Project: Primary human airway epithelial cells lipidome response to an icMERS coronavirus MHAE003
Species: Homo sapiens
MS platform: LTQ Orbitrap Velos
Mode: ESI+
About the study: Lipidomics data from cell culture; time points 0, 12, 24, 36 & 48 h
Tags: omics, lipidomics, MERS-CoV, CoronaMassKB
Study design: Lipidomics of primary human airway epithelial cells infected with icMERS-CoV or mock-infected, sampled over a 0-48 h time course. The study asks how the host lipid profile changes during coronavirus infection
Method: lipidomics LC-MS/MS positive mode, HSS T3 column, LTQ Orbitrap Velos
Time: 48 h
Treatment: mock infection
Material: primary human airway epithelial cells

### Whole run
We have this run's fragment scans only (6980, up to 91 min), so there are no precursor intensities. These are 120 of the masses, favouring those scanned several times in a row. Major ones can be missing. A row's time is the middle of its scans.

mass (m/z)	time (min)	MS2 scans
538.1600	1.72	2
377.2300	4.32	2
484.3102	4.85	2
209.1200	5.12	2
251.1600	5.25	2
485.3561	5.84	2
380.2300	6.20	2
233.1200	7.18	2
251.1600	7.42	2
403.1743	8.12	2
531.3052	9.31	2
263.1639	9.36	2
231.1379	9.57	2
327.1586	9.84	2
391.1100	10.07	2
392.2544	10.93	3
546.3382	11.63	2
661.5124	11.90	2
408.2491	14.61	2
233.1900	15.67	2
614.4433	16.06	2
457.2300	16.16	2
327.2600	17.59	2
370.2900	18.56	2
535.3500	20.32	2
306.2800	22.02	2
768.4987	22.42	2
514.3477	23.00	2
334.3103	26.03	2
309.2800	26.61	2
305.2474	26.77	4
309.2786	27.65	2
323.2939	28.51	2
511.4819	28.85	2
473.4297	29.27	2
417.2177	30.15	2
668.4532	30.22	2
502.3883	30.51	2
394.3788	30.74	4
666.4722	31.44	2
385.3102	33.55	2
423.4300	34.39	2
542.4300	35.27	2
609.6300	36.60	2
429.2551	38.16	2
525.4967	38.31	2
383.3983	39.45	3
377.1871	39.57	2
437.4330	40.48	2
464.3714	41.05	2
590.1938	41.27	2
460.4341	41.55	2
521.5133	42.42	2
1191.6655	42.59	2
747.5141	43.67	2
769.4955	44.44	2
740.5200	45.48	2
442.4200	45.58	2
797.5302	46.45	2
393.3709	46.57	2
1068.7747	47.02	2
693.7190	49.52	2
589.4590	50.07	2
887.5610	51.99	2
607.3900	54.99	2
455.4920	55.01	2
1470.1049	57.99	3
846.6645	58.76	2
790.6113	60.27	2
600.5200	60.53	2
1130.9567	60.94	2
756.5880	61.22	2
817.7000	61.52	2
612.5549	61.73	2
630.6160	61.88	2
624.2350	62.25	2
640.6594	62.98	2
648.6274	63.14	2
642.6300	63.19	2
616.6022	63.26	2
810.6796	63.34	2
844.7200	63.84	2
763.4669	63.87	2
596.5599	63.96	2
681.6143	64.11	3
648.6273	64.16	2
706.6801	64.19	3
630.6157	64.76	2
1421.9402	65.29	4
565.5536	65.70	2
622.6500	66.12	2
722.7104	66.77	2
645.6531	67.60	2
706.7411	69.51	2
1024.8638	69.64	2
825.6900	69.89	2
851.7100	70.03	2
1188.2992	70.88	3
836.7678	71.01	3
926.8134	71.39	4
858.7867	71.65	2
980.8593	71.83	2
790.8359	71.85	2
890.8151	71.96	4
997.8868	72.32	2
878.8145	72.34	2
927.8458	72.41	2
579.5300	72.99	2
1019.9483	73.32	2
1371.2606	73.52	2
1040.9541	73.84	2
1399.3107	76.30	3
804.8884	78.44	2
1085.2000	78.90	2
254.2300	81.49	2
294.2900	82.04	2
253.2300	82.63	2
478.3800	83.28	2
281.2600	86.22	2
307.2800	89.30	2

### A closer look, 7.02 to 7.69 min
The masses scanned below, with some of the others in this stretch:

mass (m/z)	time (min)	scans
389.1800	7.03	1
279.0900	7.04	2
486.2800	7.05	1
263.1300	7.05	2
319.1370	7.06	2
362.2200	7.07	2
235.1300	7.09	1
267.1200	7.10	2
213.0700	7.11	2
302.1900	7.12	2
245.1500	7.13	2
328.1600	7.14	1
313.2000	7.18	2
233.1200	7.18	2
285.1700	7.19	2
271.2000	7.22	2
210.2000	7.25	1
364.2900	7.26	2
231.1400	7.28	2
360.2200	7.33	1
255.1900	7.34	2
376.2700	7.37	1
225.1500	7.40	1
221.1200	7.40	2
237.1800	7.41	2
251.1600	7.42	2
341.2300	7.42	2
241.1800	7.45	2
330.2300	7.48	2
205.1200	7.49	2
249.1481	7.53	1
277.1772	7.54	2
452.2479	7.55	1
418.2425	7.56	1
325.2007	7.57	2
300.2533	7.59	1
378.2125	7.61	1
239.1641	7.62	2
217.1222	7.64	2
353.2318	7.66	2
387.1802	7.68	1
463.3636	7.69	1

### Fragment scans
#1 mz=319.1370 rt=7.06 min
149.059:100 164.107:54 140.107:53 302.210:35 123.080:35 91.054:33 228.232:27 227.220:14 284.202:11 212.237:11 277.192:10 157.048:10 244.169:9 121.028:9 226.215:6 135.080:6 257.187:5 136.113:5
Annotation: Best ion formula, uncertain: C14H23O8+. A better scan would help confirm this.

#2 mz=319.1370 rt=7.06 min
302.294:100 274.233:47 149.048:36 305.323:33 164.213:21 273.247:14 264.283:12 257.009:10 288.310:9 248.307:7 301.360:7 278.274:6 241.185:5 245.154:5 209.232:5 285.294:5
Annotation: Best ion formula, uncertain: C14H23O8+. A better scan would help confirm this. Some main peaks are unassigned, so the spectrum may be mixed.

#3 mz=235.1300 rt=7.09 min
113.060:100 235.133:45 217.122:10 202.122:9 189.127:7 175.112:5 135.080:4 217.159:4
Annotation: Best ion formula, uncertain: C14H19O3+. Estimated probability 0.84.
Peak assignments: 113.060 C6H9O2+ loss of C8H10O; 135.080 C9H11O+ loss of C5H8O2; 175.112 C12H15O+ loss of C2H4O2; 189.127 C13H17O+ loss of CH2O2; 217.122 C14H17O2+ loss of H2O; 235.133 C14H19O3+ precursor

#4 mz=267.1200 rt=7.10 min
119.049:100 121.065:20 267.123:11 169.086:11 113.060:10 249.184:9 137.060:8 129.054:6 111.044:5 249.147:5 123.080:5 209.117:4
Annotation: Best ion formula, uncertain: C14H19O5+. A better scan would help confirm this. Estimated probability 0.63.
Peak assignments: 111.044 C6H7O2+ loss of C8H12O3; 113.060 C6H9O2+ loss of C8H10O3; 119.049 C8H7O+ loss of C6H12O4; 121.065 C8H9O+ loss of C6H10O4; 123.080 C8H11O+ loss of C6H8O4; 129.054 C6H9O3+ loss of C8H10O2; 137.060 C8H9O2+ loss of C6H10O3; 169.086 C9H13O3+ loss of C5H6O2; 209.117 C12H17O3+ loss of C2H2O2; 267.123 C14H19O5+ precursor

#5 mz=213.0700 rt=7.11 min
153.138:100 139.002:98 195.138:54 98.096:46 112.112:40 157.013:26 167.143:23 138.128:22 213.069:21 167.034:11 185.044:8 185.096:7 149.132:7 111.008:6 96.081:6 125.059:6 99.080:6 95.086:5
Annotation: By mass alone: 98.096 C6H12N+, 96.081 C6H10N+.

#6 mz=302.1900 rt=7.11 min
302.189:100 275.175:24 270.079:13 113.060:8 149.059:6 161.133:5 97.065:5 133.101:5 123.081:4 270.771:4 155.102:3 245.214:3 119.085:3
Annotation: By mass alone: 161.133 C12H17+, 133.101 C10H13+, 123.081 C8H11O+.

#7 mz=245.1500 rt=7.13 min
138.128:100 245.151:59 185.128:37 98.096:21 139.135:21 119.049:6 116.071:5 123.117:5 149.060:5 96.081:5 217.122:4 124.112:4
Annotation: C11H21N2O4+; most likely C11H20N2O4 as [M+H]+. No structure assigned. Estimated probability 0.81.
Peak assignments: 96.081 C6H10N+ loss of C5H11NO4; 98.096 C6H12N+ loss of C5H9NO4; 116.071 C5H10NO2+ loss of C6H11NO2; 119.049 C8H7O+; 123.117 C9H15+ loss of C2H6N2O4; 124.112 C8H14N+ loss of C3H7NO4; 138.128 C9H16N+ loss of C2H5NO4; 149.060 C9H9O2+; 185.128 C9H17N2O2+ loss of C2H4O2; 245.151 C11H21N2O4+ precursor

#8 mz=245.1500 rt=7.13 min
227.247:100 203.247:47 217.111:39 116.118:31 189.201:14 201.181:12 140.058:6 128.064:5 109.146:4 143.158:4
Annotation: Best ion formula, uncertain: C11H21N2O4+. A better scan would help confirm this. Some main peaks are unassigned, so the spectrum may be mixed.

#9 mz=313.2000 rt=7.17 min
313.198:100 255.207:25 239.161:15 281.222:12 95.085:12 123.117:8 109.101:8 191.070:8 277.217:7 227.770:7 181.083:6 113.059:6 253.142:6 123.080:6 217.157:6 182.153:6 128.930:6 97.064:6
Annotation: Best ion formula, uncertain: C17H29O5+.

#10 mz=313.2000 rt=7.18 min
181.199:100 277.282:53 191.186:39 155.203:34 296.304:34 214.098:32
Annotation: Best ion formula, uncertain: C17H29O5+. A better scan would help confirm this. Some main peaks are unassigned, so the spectrum may be mixed.

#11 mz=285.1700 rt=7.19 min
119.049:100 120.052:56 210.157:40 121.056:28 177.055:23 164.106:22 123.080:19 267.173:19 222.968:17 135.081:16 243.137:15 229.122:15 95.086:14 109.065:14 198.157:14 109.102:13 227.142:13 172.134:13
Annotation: By mass alone: 109.102 C8H13+, 109.065 C7H9O+, 95.086 C7H11+.

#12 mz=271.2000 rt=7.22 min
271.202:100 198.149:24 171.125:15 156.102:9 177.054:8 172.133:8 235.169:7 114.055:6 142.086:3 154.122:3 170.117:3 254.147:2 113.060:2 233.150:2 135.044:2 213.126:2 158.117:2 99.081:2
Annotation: By mass alone: 114.055 C5H8NO2+. Ranked ion formulas (unconfirmed): C14H27N2O3+ 0.19.

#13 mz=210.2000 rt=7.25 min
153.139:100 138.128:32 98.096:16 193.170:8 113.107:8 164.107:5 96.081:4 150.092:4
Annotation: Not annotated.

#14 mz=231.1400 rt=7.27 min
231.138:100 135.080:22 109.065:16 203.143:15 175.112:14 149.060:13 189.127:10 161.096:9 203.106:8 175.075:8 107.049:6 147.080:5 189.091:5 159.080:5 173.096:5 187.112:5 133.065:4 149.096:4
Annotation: C15H19O2+; most likely C15H18O2 as [M+H]+. No structure assigned. Estimated probability 0.74.
Peak assignments: 107.049 C7H7O+ loss of C8H12O; 109.065 C7H9O+ loss of C8H10O; 133.065 C9H9O+ loss of C6H10O; 135.080 C9H11O+ loss of C6H8O; 147.080 C10H11O+ loss of C5H8O; 149.060 C9H9O2+ loss of C6H10; 149.096 C10H13O+ loss of C5H6O; 159.080 C11H11O+ loss of C4H8O; 161.096 C11H13O+ loss of C4H6O; 173.096 C12H13O+ loss of C3H6O; 175.075 C11H11O2+ loss of C4H8; 175.112 C12H15O+ loss of C3H4O; 187.112 C13H15O+ loss of C2H4O; 189.091 C12H13O2+ loss of C3H6; 189.127 C13H17O+ loss of C2H2O; 203.106 C13H15O2+ loss of C2H4; 203.143 C14H19O+ loss of CO; 231.138 C15H19O2+ precursor

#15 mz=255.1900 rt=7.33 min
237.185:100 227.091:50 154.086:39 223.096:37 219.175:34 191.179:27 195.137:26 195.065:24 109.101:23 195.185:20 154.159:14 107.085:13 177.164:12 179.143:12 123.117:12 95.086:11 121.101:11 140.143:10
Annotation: By mass alone: 154.159 C10H20N+, 140.143 C9H18N+, 123.117 C9H15+, 121.101 C9H13+, 109.101 C8H13+, 107.085 C8H11+, 95.086 C7H11+.

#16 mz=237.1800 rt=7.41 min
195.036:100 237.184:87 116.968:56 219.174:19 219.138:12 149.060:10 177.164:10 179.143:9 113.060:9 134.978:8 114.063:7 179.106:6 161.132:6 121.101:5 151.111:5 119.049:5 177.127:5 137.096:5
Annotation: Unassigned.

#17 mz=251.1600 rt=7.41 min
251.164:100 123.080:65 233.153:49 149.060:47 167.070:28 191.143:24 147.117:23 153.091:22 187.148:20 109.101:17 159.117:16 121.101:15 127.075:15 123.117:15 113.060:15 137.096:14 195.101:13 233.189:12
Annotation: By mass alone: 123.117 C9H15+, 109.101 C8H13+.

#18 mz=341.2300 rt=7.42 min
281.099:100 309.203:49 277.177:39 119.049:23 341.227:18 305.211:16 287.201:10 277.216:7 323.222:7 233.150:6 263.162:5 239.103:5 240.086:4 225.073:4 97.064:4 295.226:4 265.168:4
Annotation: Neutral losses: CH4O to 309.203, 2 H2O to 305.211.

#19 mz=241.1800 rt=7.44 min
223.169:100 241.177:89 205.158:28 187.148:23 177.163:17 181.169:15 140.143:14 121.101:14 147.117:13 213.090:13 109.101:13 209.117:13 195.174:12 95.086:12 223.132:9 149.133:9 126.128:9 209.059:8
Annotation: Neutral losses: H2O to 223.169, 2 H2O to 205.158, 3 H2O to 187.148, CH2O2 + H2O to 177.163. By mass alone: 149.133 C11H17+, 121.101 C9H13+, 109.101 C8H13+, 95.086 C7H11+.

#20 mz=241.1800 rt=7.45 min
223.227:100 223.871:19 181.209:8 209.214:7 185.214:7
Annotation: Composition C14H25O3+; not identified further. A better scan would help confirm this. Some main peaks are unassigned, so the spectrum may be mixed.

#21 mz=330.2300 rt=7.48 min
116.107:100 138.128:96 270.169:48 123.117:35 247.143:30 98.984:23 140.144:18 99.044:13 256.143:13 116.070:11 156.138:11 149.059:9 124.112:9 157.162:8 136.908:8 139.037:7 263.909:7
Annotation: By mass alone: 140.144 C9H18N+, 138.128 C9H16N+, 124.112 C8H14N+, 123.117 C9H15+, 116.070 C5H10NO2+.

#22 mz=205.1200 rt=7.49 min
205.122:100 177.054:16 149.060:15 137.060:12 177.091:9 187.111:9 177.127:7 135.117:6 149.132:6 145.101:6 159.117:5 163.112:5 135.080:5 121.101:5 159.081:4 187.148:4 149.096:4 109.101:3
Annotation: C13H17O2+; most likely C13H16O2 as [M+H]+. No structure assigned. Estimated probability 0.74.
Peak assignments: 109.101 C8H13+ loss of C5H4O2; 121.101 C9H13+ loss of C4H4O2; 135.080 C9H11O+ loss of C4H6O; 135.117 C10H15+ loss of C3H2O2; 137.060 C8H9O2+ loss of C5H8; 145.101 C11H13+ loss of C2H4O2; 149.060 C9H9O2+ loss of C4H8; 149.096 C10H13O+ loss of C3H4O; 149.132 C11H17+ loss of C2O2; 159.081 C11H11O+ loss of C2H6O; 159.117 C12H15+ loss of CH2O2; 163.112 C11H15O+ loss of C2H2O; 177.091 C11H13O2+ loss of C2H4; 177.127 C12H17O+ loss of CO; 187.111 C13H15O+ loss of H2O; 205.122 C13H17O2+ precursor

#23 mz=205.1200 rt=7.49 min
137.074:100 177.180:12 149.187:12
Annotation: Composition C13H17O2+; not identified further. A better scan would help confirm this. Some main peaks are unassigned, so the spectrum may be mixed.

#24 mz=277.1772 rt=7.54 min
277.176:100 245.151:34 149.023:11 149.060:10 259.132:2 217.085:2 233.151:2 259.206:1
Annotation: C15H26NaO3+; most likely C15H26O3 as [M+Na]+. No structure assigned. This ion alone may not settle the call. Estimated probability 0.83.
Peak assignments: 233.151 C13H22NaO2+ loss of C2H4O; 245.151 C14H22NaO2+ loss of CH4O; 277.176 C15H26NaO3+ precursor

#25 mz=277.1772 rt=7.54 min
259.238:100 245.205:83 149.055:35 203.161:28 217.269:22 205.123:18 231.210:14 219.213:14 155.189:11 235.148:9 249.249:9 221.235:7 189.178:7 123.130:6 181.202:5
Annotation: Composition C15H26NaO3+; not identified further. This ion alone may not settle the call. Some main peaks are unassigned, so the spectrum may be mixed.

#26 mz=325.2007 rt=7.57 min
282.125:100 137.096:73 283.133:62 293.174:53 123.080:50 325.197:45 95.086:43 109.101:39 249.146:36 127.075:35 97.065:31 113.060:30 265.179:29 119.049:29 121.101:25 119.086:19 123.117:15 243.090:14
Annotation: Neutral losses: CH4O to 293.174, C2H4O2 to 265.179. By mass alone: 123.117 C9H15+, 121.101 C9H13+, 119.086 C9H11+, 109.101 C8H13+, 95.086 C7H11+.

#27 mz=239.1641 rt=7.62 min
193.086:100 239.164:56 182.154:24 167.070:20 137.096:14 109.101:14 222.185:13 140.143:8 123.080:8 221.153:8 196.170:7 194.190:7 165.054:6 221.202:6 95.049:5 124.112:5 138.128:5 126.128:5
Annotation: Best ion formula, uncertain: C14H23O3+.

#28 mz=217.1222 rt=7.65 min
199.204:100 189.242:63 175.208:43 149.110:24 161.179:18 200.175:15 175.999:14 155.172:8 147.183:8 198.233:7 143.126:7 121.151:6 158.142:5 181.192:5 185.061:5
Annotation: Composition C14H17O2+; not identified further. A better scan would help confirm this. Some main peaks are unassigned, so the spectrum may be mixed.

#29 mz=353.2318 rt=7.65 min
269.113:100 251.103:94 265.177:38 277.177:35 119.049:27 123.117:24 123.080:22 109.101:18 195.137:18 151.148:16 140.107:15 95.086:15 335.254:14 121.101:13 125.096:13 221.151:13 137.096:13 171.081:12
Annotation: Composition C20H33O5+; not identified further.

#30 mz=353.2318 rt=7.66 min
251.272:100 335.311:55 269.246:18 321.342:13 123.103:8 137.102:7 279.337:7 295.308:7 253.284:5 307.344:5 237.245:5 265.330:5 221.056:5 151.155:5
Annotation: Composition C20H33O5+; not identified further. A better scan would help confirm this. Some main peaks are unassigned, so the spectrum may be mixed.

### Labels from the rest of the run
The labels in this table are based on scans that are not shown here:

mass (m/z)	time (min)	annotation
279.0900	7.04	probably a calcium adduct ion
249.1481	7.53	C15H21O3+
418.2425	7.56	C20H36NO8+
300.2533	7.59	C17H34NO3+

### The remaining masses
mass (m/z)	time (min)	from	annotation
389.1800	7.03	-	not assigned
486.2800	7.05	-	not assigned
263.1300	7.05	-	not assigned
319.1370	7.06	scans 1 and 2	tentatively C14H23O8+
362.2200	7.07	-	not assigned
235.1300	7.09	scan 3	tentatively C14H19O3+
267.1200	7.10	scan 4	tentatively C14H19O5+
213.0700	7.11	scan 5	not assigned
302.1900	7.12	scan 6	not assigned
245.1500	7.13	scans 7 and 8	probably C11H20N2O4 [M+H]+
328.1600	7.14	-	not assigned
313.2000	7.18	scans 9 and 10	tentatively C17H29O5+
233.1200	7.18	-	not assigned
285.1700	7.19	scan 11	not assigned
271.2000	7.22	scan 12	not assigned
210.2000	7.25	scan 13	not assigned
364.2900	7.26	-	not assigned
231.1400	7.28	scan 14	probably C15H18O2 [M+H]+
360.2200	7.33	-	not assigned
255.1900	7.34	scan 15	not assigned
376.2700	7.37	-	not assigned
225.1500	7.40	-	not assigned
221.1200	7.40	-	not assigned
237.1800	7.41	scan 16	not assigned
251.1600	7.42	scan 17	not assigned
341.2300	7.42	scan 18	not assigned
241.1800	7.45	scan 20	probably C14H25O3+ (the spectrum may be mixed)
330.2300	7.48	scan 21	not assigned
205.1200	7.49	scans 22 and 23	probably C13H16O2 [M+H]+
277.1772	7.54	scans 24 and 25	probably C15H26O3 [M+Na]+
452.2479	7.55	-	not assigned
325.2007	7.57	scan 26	not assigned
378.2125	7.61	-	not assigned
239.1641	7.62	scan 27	tentatively C14H23O3+
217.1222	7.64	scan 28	probably C14H17O2+ (the spectrum may be mixed)
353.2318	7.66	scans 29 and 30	probably C20H33O5+
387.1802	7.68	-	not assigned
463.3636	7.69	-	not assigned